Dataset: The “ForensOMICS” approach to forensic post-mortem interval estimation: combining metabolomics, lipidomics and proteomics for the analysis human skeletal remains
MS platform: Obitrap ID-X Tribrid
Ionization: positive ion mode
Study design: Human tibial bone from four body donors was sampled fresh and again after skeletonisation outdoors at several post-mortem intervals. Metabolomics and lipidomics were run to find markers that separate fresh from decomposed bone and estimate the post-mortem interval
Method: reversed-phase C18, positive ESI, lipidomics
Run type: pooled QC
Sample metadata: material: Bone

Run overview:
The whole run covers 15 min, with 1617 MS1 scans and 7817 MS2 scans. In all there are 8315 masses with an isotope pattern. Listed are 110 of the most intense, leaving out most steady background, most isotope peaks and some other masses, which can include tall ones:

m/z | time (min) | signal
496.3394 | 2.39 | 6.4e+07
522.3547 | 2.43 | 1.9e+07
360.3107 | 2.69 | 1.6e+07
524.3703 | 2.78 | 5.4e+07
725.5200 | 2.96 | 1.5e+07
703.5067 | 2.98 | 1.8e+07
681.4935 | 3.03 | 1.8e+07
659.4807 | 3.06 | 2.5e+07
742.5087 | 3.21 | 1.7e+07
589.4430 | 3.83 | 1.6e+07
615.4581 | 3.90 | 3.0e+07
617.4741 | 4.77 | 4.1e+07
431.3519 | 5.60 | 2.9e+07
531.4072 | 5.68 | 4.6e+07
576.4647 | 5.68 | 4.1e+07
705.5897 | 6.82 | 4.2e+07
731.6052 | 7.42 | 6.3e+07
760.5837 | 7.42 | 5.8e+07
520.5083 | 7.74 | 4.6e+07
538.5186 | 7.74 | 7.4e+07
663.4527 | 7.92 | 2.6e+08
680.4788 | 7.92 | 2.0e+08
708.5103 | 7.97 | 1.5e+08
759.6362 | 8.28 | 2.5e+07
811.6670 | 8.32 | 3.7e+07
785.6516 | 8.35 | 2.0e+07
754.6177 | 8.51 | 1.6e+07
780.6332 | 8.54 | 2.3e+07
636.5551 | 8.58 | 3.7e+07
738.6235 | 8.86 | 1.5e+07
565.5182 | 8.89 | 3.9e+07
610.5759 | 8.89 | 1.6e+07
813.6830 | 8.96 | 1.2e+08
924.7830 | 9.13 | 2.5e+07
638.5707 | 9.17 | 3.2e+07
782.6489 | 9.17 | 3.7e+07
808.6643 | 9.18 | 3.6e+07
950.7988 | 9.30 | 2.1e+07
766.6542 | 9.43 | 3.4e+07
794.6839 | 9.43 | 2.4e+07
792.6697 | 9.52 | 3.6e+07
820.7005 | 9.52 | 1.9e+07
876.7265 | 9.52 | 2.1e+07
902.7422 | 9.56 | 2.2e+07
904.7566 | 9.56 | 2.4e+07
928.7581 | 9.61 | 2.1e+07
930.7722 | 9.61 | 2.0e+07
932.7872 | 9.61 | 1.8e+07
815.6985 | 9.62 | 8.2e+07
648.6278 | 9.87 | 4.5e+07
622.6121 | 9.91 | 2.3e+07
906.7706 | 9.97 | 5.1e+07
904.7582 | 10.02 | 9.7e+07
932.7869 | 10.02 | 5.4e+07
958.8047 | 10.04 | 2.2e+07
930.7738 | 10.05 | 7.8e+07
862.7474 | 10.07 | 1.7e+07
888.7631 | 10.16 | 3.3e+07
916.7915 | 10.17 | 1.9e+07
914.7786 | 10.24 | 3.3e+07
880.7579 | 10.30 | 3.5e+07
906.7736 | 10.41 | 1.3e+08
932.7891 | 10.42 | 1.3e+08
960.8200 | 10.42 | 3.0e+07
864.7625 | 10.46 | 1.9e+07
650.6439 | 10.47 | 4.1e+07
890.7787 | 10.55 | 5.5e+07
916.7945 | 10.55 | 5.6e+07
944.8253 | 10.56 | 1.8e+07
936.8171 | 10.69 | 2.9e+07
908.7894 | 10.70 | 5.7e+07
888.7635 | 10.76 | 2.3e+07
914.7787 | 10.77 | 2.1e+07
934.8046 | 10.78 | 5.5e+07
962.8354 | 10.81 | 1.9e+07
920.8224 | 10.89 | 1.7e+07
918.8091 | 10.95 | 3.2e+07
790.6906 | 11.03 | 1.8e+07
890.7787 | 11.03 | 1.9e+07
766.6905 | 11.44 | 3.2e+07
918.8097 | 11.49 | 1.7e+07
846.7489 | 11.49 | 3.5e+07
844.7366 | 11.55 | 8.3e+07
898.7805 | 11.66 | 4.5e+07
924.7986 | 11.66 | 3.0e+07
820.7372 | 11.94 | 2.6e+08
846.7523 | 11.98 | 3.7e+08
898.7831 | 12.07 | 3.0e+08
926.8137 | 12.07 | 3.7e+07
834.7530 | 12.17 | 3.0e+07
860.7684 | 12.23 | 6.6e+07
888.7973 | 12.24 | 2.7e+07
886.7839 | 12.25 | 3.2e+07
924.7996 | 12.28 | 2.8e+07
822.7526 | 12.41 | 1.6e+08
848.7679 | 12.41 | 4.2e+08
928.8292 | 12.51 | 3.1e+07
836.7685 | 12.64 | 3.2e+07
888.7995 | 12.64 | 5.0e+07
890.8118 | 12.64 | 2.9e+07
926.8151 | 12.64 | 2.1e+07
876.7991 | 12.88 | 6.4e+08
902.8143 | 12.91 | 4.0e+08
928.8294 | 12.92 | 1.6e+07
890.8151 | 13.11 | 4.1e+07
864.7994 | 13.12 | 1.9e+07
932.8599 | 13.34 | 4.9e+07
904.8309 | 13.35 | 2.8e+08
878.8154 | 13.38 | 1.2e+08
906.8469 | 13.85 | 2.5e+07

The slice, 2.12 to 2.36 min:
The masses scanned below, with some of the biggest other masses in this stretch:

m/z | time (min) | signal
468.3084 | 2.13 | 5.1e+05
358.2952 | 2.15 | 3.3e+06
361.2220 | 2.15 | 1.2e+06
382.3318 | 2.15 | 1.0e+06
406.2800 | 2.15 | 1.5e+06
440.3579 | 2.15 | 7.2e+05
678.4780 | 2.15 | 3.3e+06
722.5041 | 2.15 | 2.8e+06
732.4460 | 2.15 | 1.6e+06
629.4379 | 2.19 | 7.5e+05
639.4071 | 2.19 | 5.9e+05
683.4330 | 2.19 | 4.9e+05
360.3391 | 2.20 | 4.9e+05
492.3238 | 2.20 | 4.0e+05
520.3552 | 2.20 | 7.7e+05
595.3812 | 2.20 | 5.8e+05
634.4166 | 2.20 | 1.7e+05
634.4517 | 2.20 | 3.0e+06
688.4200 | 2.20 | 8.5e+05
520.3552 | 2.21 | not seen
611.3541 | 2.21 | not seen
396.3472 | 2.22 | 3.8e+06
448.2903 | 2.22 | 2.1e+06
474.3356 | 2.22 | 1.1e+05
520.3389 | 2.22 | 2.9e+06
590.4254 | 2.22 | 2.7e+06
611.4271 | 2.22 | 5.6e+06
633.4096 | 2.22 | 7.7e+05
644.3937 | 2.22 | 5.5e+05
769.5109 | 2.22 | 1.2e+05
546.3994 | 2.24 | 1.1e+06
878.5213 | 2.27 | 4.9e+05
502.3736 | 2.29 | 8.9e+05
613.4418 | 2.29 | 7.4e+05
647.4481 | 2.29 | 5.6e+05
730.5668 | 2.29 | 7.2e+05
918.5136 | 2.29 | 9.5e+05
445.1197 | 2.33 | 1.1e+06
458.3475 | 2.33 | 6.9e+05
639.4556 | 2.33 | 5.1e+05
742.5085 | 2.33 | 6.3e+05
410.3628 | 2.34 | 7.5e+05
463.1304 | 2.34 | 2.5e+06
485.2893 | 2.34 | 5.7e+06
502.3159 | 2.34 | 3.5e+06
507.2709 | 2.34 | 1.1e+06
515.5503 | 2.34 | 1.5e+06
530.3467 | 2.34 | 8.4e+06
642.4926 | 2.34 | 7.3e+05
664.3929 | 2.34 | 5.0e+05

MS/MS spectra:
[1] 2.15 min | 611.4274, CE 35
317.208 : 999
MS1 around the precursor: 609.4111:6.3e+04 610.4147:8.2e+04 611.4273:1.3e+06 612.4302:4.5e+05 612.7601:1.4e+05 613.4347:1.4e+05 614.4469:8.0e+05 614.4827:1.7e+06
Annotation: Best ion formula, uncertain: C36H60NaO6+. This ion alone may not settle the call. Estimated probability 0.73.
Peak formulas, by exact mass:
m/z 317.208 C18H30NaO3+

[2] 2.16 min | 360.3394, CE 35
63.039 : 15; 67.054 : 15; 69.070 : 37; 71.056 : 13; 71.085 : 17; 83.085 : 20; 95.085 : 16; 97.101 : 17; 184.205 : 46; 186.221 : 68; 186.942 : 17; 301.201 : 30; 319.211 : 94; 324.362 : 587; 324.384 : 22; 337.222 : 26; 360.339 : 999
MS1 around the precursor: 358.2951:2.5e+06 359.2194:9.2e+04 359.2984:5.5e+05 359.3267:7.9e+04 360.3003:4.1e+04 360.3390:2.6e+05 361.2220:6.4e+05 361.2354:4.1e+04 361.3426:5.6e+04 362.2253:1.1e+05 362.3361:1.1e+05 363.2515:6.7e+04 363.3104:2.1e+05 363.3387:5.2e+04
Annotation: Losses from the precursor: HCl to 324.362. By mass alone: 69.070 C5H9+. Tentative formulas, best first: C22H47ClN+, score 0.09.

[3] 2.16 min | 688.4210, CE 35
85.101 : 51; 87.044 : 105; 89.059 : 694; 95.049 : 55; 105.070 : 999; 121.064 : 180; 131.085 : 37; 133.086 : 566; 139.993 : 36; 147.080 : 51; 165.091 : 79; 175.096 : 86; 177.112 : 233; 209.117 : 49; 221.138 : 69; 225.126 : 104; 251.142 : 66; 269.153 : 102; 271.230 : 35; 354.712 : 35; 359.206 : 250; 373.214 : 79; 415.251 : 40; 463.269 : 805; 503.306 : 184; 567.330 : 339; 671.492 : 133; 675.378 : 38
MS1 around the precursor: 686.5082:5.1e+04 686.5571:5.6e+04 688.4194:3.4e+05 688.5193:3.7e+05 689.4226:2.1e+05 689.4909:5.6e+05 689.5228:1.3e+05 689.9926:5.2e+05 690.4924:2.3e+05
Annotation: By mass alone: 165.091 C10H13O2+, 133.086 C6H13O3+, 121.064 C8H9O+, 105.070 C8H9+, 95.049 C6H7O+, 89.059 C4H9O2+, 87.044 C4H7O2+, 85.101 C6H13+. The spectrum may be mixed.

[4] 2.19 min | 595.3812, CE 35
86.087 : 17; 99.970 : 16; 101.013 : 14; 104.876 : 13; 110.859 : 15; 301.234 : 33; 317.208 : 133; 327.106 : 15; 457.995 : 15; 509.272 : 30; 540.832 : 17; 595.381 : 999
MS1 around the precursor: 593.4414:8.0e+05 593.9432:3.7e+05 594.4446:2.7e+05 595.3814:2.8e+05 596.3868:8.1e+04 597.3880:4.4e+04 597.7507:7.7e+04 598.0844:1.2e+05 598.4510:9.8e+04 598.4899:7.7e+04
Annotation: Tentatively CCCCCCCCCc1ccc(OCCOCCOCCOCCOCCOCCOCCOCCO)cc1 or a related isomer (C31H56O9, [M+Na]+). Estimated probability 0.52. Likely class: Phenol ethers. This ion alone may not settle the call.
Peak formulas, by exact mass:
m/z 317.208 C18H30NaO3+
m/z 509.272 C25H42NaO9+ loss of C6H14
m/z 595.381 C31H56NaO9+ (precursor)

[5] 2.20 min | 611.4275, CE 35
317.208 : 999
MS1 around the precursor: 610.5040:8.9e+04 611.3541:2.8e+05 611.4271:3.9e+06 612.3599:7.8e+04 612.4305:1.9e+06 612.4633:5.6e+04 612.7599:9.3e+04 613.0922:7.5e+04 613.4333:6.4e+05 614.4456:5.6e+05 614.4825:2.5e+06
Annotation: A weak lead: FA 18:3;O, C18H30O3, [2M+Na]+. This ion alone may not settle the call. Estimated probability 0.52.
Peak formulas, by exact mass:
m/z 317.208 C18H30NaO3+

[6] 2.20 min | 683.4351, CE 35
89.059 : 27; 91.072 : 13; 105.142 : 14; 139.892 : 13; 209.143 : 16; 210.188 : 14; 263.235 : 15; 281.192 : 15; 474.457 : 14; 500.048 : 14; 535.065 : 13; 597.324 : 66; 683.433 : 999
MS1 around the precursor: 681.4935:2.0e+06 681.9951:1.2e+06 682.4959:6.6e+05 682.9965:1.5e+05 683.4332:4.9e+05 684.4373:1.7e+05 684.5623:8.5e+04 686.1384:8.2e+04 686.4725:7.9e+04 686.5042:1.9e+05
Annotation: Best ion formula, uncertain: C35H64NaO11+. This ion alone may not settle the call.

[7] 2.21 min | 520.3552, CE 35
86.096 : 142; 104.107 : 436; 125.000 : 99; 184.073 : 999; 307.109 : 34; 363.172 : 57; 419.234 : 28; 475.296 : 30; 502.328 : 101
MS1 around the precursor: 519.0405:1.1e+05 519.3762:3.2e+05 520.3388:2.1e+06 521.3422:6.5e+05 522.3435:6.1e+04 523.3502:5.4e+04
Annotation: Best ion formula, uncertain: C30H51NO4P+. A better scan would help confirm this. Estimated probability 0.70.
Peak formulas, by exact mass:
m/z 125.000 C2H6O4P+
m/z 184.073 C5H15NO4P+
m/z 363.172 C20H28O4P+

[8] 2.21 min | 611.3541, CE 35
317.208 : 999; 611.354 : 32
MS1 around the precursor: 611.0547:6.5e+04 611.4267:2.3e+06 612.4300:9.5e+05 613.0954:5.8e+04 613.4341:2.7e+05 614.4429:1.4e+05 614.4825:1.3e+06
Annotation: Best ion formula, uncertain: C34H52NaO8+. A better scan would help confirm this. Estimated probability 0.88.
Peak formulas, by exact mass:
m/z 317.208 C18H30NaO3+
m/z 611.354 C34H52NaO8+ (precursor)

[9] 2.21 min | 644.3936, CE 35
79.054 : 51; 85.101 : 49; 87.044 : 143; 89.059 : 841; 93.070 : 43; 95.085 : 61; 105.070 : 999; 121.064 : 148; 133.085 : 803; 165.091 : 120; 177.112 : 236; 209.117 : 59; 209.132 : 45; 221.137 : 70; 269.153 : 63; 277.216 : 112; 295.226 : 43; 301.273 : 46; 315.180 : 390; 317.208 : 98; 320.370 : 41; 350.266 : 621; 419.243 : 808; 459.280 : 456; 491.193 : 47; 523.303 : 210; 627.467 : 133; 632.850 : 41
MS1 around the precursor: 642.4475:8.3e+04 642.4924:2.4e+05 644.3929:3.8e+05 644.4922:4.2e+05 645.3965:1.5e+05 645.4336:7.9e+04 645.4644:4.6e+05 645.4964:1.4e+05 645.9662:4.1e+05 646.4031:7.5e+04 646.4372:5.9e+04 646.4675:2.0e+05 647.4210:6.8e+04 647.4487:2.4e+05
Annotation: By mass alone: 133.085 C6H13O3+, 121.064 C8H9O+, 105.070 C8H9+, 95.085 C7H11+, 89.059 C4H9O2+, 87.044 C4H7O2+, 79.054 C6H7+. The spectrum may be mixed.

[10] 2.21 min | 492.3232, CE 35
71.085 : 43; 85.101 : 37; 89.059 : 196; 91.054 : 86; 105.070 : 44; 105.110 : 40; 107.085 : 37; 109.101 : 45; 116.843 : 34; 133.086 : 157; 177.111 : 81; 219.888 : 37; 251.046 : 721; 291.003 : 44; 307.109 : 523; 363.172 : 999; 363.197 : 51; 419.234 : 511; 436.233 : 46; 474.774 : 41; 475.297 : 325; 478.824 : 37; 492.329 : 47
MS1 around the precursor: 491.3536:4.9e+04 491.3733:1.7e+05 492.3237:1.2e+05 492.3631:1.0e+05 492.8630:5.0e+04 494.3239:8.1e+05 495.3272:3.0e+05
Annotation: [M+NH4]+ of C28H43O4P; best candidate, uncertain: bis(2,4-ditert-butylphenyl) hydrogen phosphate, CC(C)(C)c1ccc(OP(=O)(O)Oc2ccc(C(C)(C)C)cc2C(C)(C)C)c(C(C)(C)C)c1. Estimated probability 0.60. The spectrum may be mixed.
Candidates for C28H43O4P [M+NH4]+, with the chance of each:
bis(2,4-ditert-butylphenyl) hydrogen phosphate, CC(C)(C)c1ccc(OP(=O)(O)Oc2ccc(C(C)(C)C)cc2C(C)(C)C)c(C(C)(C)C)c1 60%
bis(2,6-ditert-butylphenyl) hydrogen phosphate, CC(C)(C)c1cccc(C(C)(C)C)c1OP(=O)(O)Oc1c(C(C)(C)C)cccc1C(C)(C)C 4%
bis(3,5-ditert-butylphenyl) hydrogen phosphate, CC(C)(C)c1cc(OP(=O)(O)Oc2cc(C(C)(C)C)cc(C(C)(C)C)c2)cc(C(C)(C)C)c1 3%
not listed 33%
Peak formulas, by exact mass:
m/z 71.085 C5H11+
m/z 91.054 C7H7+
m/z 105.070 C8H9+
m/z 109.101 C8H13+
m/z 251.046 C12H12O4P+
m/z 307.109 C16H20O4P+
m/z 363.172 C20H28O4P+
m/z 419.234 C24H36O4P+ loss of C4H11N
m/z 475.297 C28H44O4P+ loss of NH3

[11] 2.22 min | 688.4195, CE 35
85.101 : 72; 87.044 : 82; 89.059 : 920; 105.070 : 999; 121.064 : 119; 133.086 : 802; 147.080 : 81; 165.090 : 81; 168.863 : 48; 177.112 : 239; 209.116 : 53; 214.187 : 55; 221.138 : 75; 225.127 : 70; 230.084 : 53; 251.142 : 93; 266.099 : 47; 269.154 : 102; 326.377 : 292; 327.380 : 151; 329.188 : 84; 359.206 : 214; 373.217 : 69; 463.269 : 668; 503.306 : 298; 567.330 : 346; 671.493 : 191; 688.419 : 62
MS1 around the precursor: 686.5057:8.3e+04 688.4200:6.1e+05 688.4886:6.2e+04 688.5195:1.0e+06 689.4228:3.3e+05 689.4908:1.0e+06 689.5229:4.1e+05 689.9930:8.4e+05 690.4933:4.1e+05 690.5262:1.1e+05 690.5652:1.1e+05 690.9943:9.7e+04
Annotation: By mass alone: 133.086 C6H13O3+, 121.064 C8H9O+, 105.070 C8H9+, 89.059 C4H9O2+, 87.044 C4H7O2+, 85.101 C6H13+. The spectrum may be mixed.

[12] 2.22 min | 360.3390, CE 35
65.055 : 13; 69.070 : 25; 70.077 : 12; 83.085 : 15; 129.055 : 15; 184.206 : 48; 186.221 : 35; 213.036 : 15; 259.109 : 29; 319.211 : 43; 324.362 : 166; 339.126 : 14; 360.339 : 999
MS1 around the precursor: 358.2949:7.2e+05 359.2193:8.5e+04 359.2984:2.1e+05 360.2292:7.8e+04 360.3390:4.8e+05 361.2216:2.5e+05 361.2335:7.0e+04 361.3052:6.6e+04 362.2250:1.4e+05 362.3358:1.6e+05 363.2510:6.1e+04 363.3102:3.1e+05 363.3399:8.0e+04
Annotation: Losses from the precursor: HCl to 324.362. By mass alone: 129.055 C6H9O3+, 83.085 C6H11+, 69.070 C5H9+.

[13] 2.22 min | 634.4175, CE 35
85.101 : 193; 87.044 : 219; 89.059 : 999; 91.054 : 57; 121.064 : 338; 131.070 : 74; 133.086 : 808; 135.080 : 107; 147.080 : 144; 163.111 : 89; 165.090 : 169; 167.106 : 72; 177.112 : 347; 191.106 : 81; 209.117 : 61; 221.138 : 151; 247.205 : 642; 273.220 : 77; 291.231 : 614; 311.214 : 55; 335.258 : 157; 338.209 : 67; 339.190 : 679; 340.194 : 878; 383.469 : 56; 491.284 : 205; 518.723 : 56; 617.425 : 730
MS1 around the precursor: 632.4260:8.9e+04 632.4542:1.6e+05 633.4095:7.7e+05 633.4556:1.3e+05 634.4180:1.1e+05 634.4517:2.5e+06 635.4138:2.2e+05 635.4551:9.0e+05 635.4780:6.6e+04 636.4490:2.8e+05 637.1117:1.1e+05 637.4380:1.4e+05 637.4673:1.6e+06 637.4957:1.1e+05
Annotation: By mass alone: 163.111 C11H15O+, 135.080 C9H11O+, 133.086 C6H13O3+, 131.070 C6H11O3+, 121.064 C8H9O+, 91.054 C7H7+, 89.059 C4H9O2+, 87.044 C4H7O2+, 85.101 C6H13+. The spectrum may be mixed.

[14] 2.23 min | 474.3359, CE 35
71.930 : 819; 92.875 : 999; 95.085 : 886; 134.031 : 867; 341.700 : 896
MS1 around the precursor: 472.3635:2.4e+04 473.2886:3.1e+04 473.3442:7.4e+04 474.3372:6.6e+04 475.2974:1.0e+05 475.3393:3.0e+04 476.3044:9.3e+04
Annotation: Best ion formula, uncertain: C32H44NO2+. A better scan would help confirm this.

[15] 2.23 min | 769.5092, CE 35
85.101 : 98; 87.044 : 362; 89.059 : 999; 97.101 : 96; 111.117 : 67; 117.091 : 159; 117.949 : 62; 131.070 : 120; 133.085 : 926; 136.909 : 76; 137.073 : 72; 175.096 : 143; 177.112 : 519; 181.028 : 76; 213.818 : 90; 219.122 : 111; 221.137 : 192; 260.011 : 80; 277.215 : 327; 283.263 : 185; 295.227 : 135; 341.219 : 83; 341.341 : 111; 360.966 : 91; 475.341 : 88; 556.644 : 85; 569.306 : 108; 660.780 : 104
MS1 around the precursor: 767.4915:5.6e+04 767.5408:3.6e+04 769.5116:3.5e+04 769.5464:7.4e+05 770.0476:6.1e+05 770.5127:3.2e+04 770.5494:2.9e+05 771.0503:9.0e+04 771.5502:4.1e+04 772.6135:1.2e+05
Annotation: By mass alone: 133.085 C6H13O3+, 131.070 C6H11O3+, 117.091 C6H13O2+, 111.117 C8H15+, 97.101 C7H13+, 89.059 C4H9O2+, 87.044 C4H7O2+, 85.101 C6H13+. The spectrum may be mixed.

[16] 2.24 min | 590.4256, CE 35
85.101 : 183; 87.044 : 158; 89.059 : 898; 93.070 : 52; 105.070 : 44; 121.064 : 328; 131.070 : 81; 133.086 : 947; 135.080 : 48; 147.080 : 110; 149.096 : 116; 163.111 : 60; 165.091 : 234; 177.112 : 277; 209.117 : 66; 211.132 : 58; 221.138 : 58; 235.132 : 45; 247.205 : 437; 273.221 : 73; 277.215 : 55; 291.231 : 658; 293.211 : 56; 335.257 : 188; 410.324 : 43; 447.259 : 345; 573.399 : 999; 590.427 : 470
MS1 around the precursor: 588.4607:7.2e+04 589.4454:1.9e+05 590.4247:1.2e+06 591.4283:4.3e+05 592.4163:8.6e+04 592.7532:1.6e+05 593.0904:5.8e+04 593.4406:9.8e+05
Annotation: Appears at about the same time as scan 4, and together they fit one molecule, C31H56O9, as [M+Na]+ there and [M+NH4]+ here. Tentatively CCCCCCCCCc1ccc(OCCOCCOCCOCCOCCOCCOCCOCCO)cc1 or a related isomer (C31H56O9, [M+NH4]+). Estimated probability 0.52. Likely class: Phenol ethers.
Candidates for C31H56O9 [M+NH4]+, with the chance of each:
CCCCCCCCCc1ccc(OCCOCCOCCOCCOCCOCCOCCOCCO)cc1 42%
CCCCCCC(C)(C)c1ccc(OCCOCCOCCOCCOCCOCCOCCOCCO)cc1 7%
CCC(C)CCC(CC)c1ccc(OCCOCCOCCOCCOCCOCCOCCOCCO)cc1 3%
not listed 48%
Peak formulas, by exact mass:
m/z 85.101 C6H13+
m/z 87.044 C4H7O2+
m/z 93.070 C7H9+
m/z 105.070 C8H9+
m/z 121.064 C8H9O+
m/z 131.070 C6H11O3+
m/z 135.080 C9H11O+
m/z 147.080 C10H11O+
m/z 149.096 C10H13O+
m/z 163.111 C11H15O+
m/z 165.091 C10H13O2+
m/z 209.117 C12H17O3+
m/z 211.132 C12H19O3+
m/z 235.132 C14H19O3+
m/z 247.205 C17H27O+
m/z 273.221 C19H29O+
m/z 277.215 C18H29O2+
m/z 291.231 C19H31O2+
m/z 293.211 C18H29O3+
m/z 410.324 C24H44NO4+
m/z 447.259 C22H39O9+
m/z 573.399 C31H57O9+ loss of NH3
m/z 590.427 C31H60NO9+ (precursor)

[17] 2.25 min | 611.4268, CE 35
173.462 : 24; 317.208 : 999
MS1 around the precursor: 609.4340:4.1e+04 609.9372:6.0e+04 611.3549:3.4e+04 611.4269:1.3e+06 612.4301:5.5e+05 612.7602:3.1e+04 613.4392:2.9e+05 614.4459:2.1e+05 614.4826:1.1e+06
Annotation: Best ion formula, uncertain: C36H60NaO6+. This ion alone may not settle the call. Estimated probability 0.85.
Peak formulas, by exact mass:
m/z 317.208 C18H30NaO3+

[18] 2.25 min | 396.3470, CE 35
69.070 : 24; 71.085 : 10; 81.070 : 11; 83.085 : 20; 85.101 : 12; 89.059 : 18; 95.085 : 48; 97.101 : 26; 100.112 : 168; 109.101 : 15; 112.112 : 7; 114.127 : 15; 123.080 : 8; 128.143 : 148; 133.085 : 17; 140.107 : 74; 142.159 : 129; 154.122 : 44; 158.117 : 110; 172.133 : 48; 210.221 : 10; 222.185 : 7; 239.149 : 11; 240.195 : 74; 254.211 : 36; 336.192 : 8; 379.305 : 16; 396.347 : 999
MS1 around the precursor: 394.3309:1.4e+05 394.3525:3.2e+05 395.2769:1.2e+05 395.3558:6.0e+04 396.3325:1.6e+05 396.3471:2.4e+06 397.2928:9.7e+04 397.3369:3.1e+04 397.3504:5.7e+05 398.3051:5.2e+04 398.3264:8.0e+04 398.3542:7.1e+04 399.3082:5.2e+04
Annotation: Composition C24H46NO3+; not identified further. A better scan would help confirm this. Estimated probability 0.97.
Peak formulas, by exact mass:
m/z 69.070 C5H9+
m/z 71.085 C5H11+
m/z 81.070 C6H9+
m/z 83.085 C6H11+
m/z 85.101 C6H13+
m/z 95.085 C7H11+
m/z 97.101 C7H13+
m/z 100.112 C6H14N+
m/z 109.101 C8H13+
m/z 112.112 C7H14N+
m/z 114.127 C7H16N+
m/z 123.080 C8H11O+
m/z 128.143 C8H18N+
m/z 140.107 C8H14NO+
m/z 142.159 C9H20N+
m/z 154.122 C9H16NO+
m/z 158.117 C8H16NO2+
m/z 172.133 C9H18NO2+
m/z 210.221 C14H28N+
m/z 222.185 C14H24NO+
m/z 240.195 C14H26NO2+
m/z 254.211 C15H28NO2+
m/z 396.347 C24H46NO3+ (precursor)

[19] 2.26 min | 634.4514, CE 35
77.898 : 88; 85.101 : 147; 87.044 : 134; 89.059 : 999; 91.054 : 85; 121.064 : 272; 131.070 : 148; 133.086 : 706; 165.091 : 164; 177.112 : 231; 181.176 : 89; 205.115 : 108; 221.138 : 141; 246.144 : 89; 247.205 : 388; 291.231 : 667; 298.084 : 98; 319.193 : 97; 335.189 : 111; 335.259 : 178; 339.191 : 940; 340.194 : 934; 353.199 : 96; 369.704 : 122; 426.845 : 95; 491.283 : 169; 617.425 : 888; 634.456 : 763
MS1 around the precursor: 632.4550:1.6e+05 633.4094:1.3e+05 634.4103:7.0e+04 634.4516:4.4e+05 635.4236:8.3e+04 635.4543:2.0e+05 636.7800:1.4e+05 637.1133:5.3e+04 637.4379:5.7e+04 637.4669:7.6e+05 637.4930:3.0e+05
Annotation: Losses from the precursor: NH3 to 617.425. By mass alone: 165.091 C10H13O2+, 133.086 C6H13O3+, 131.070 C6H11O3+, 121.064 C8H9O+, 91.054 C7H7+, 89.059 C4H9O2+, 87.044 C4H7O2+, 85.101 C6H13+.

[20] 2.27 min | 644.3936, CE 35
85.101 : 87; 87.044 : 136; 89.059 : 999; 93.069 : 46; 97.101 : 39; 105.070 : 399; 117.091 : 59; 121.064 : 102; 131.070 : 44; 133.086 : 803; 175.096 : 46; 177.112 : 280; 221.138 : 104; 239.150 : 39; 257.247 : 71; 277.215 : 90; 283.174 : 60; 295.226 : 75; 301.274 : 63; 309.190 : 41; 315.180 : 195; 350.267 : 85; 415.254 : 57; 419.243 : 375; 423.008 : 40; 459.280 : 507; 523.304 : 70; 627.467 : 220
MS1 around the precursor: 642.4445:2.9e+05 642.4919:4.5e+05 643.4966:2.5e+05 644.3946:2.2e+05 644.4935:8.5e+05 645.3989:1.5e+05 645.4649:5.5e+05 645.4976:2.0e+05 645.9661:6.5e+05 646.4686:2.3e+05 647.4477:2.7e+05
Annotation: By mass alone: 133.086 C6H13O3+, 121.064 C8H9O+, 117.091 C6H13O2+, 105.070 C8H9+, 89.059 C4H9O2+, 87.044 C4H7O2+, 85.101 C6H13+. The spectrum may be mixed.

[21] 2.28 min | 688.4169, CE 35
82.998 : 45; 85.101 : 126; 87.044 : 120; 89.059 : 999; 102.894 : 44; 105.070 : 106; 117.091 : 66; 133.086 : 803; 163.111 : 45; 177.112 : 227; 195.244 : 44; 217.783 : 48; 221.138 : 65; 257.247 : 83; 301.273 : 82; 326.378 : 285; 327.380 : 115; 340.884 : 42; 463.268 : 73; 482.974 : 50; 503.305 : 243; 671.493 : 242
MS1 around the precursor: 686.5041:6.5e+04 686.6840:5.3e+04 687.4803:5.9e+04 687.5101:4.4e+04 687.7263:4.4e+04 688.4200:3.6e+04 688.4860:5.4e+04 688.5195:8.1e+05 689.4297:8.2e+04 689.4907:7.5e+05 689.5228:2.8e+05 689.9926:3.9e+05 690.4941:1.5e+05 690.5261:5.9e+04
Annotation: Best ion formula, uncertain: C33H64NNaO10P+. Estimated probability 0.68. Likely class: Glycerophospholipids. This ion alone may not settle the call. The spectrum may be mixed.
Peak formulas, by exact mass:
m/z 85.101 C6H13+
m/z 87.044 C4H7O2+
m/z 89.059 C4H9O2+
m/z 105.070 C8H9+
m/z 117.091 C6H13O2+
m/z 133.086 C6H13O3+
m/z 163.111 C11H15O+
m/z 177.112 C8H17O4+
m/z 221.138 C10H21O5+
m/z 257.247 C16H33O2+
m/z 301.273 C18H37O3+
m/z 326.378 C22H48N+

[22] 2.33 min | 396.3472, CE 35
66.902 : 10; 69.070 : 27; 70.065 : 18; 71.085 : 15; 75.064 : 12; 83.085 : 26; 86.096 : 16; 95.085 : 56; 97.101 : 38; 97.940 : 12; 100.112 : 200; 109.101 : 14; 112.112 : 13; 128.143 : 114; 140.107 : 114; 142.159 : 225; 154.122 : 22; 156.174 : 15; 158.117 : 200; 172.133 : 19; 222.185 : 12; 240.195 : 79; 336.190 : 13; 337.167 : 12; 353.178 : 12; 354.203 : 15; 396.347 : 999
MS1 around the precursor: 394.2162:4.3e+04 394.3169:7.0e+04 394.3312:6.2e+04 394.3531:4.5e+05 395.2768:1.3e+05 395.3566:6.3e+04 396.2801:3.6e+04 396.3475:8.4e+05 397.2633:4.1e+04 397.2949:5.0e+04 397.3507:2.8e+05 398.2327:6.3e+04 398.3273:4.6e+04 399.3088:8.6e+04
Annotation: C24H46NO3+; most likely C24H45NO3 as [M+H]+. No structure assigned. A better scan would help confirm this. Estimated probability 0.75.
Candidates for C24H45NO3 [M+H]+, with the chance of each:
4-[(hexadecanoylamino)methyl]cyclohexane-1-carboxylic acid, CCCCCCCCCCCCCCCC(=O)NCC1CCC(C(=O)O)CC1 17%
not listed 83%
Peak formulas, by exact mass:
m/z 69.070 C5H9+
m/z 70.065 C4H8N+
m/z 71.085 C5H11+
m/z 83.085 C6H11+
m/z 86.096 C5H12N+
m/z 95.085 C7H11+
m/z 97.101 C7H13+
m/z 100.112 C6H14N+
m/z 109.101 C8H13+
m/z 112.112 C7H14N+
m/z 128.143 C8H18N+
m/z 140.107 C8H14NO+
m/z 142.159 C9H20N+
m/z 154.122 C9H16NO+
m/z 156.174 C10H22N+
m/z 158.117 C8H16NO2+
m/z 172.133 C9H18NO2+
m/z 222.185 C14H24NO+
m/z 240.195 C14H26NO2+
m/z 396.347 C24H46NO3+ (precursor)

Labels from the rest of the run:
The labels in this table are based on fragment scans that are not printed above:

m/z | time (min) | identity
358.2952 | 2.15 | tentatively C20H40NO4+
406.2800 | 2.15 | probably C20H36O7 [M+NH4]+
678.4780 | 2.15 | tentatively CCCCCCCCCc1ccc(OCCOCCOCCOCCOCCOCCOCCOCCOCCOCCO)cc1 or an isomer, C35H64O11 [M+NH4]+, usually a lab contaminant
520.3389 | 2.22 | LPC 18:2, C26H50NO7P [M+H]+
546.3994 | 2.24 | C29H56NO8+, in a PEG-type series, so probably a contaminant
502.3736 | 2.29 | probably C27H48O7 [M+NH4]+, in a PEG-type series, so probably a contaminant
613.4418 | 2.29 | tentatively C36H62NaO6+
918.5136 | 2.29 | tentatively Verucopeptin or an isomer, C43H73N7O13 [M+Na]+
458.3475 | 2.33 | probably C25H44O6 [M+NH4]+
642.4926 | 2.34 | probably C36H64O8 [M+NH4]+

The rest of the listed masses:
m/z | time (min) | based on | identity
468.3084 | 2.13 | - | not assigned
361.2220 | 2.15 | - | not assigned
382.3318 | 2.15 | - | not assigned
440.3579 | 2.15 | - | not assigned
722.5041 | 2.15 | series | likely an ethoxylated polymer, in a series 44.026 Da apart in neutral mass
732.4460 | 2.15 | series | likely an ethoxylated polymer, in a series 44.026 Da apart in neutral mass
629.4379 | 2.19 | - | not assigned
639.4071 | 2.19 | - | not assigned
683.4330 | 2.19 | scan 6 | tentatively C35H64NaO11+
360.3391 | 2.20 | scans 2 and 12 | not assigned
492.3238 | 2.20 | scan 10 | tentatively bis(2,4-ditert-butylphenyl) hydrogen phosphate, C28H43O4P [M+NH4]+ (the spectrum may be mixed), usually a lab contaminant
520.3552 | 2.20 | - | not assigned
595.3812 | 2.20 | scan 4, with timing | probably [M+Na]+ of the molecule that gives 590.4254 (tentatively CCCCCCCCCc1ccc(OCCOCCOCCOCCOCCOCCOCCOCCO)cc1 or an isomer), usually a lab contaminant
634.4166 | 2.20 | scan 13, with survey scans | probably an isotope peak of 633.4096
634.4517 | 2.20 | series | likely an ethoxylated polymer, in a series 44.026 Da apart in neutral mass
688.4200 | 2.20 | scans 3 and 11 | not assigned
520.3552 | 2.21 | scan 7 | tentatively C30H51NO4P+ (not in the survey scan, so doubtful)
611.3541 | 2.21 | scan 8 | tentatively C34H52NaO8+ (not in the survey scan, so doubtful)
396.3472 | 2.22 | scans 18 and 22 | probably C24H45NO3 [M+H]+
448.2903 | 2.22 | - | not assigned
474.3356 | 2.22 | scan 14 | tentatively C32H44NO2+
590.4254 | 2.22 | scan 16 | tentatively CCCCCCCCCc1ccc(OCCOCCOCCOCCOCCOCCOCCOCCO)cc1 or an isomer, C31H56O9 [M+NH4]+, usually a lab contaminant
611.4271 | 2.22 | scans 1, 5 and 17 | tentatively FA 18:3;O, C18H30O3 [2M+Na]+
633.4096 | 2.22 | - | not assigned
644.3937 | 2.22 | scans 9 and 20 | not assigned
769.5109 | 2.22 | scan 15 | not assigned
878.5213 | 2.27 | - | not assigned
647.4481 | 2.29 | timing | probably [M+Na]+ of the molecule that gives 642.4926 (C36H64O8)
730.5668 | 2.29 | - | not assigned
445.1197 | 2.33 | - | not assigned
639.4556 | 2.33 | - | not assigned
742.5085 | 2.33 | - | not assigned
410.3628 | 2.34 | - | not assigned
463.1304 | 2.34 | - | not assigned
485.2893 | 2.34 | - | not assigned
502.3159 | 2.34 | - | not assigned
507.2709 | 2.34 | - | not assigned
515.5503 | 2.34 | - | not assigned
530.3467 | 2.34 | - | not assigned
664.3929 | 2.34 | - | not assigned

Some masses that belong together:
- At 2.22 min, 2 masses probably come from one molecule, tentatively CCCCCCCCCc1ccc(OCCOCCOCCOCCOCCOCCOCCOCCO)cc1 or an isomer (C31H56O9), usually a lab contaminant: 590.4254 [M+NH4]+ and 595.3812 [M+Na]+.
- At 2.34 min, 2 masses probably come from one molecule, C36H64O8: 642.4926 [M+NH4]+ and 647.4481 [M+Na]+.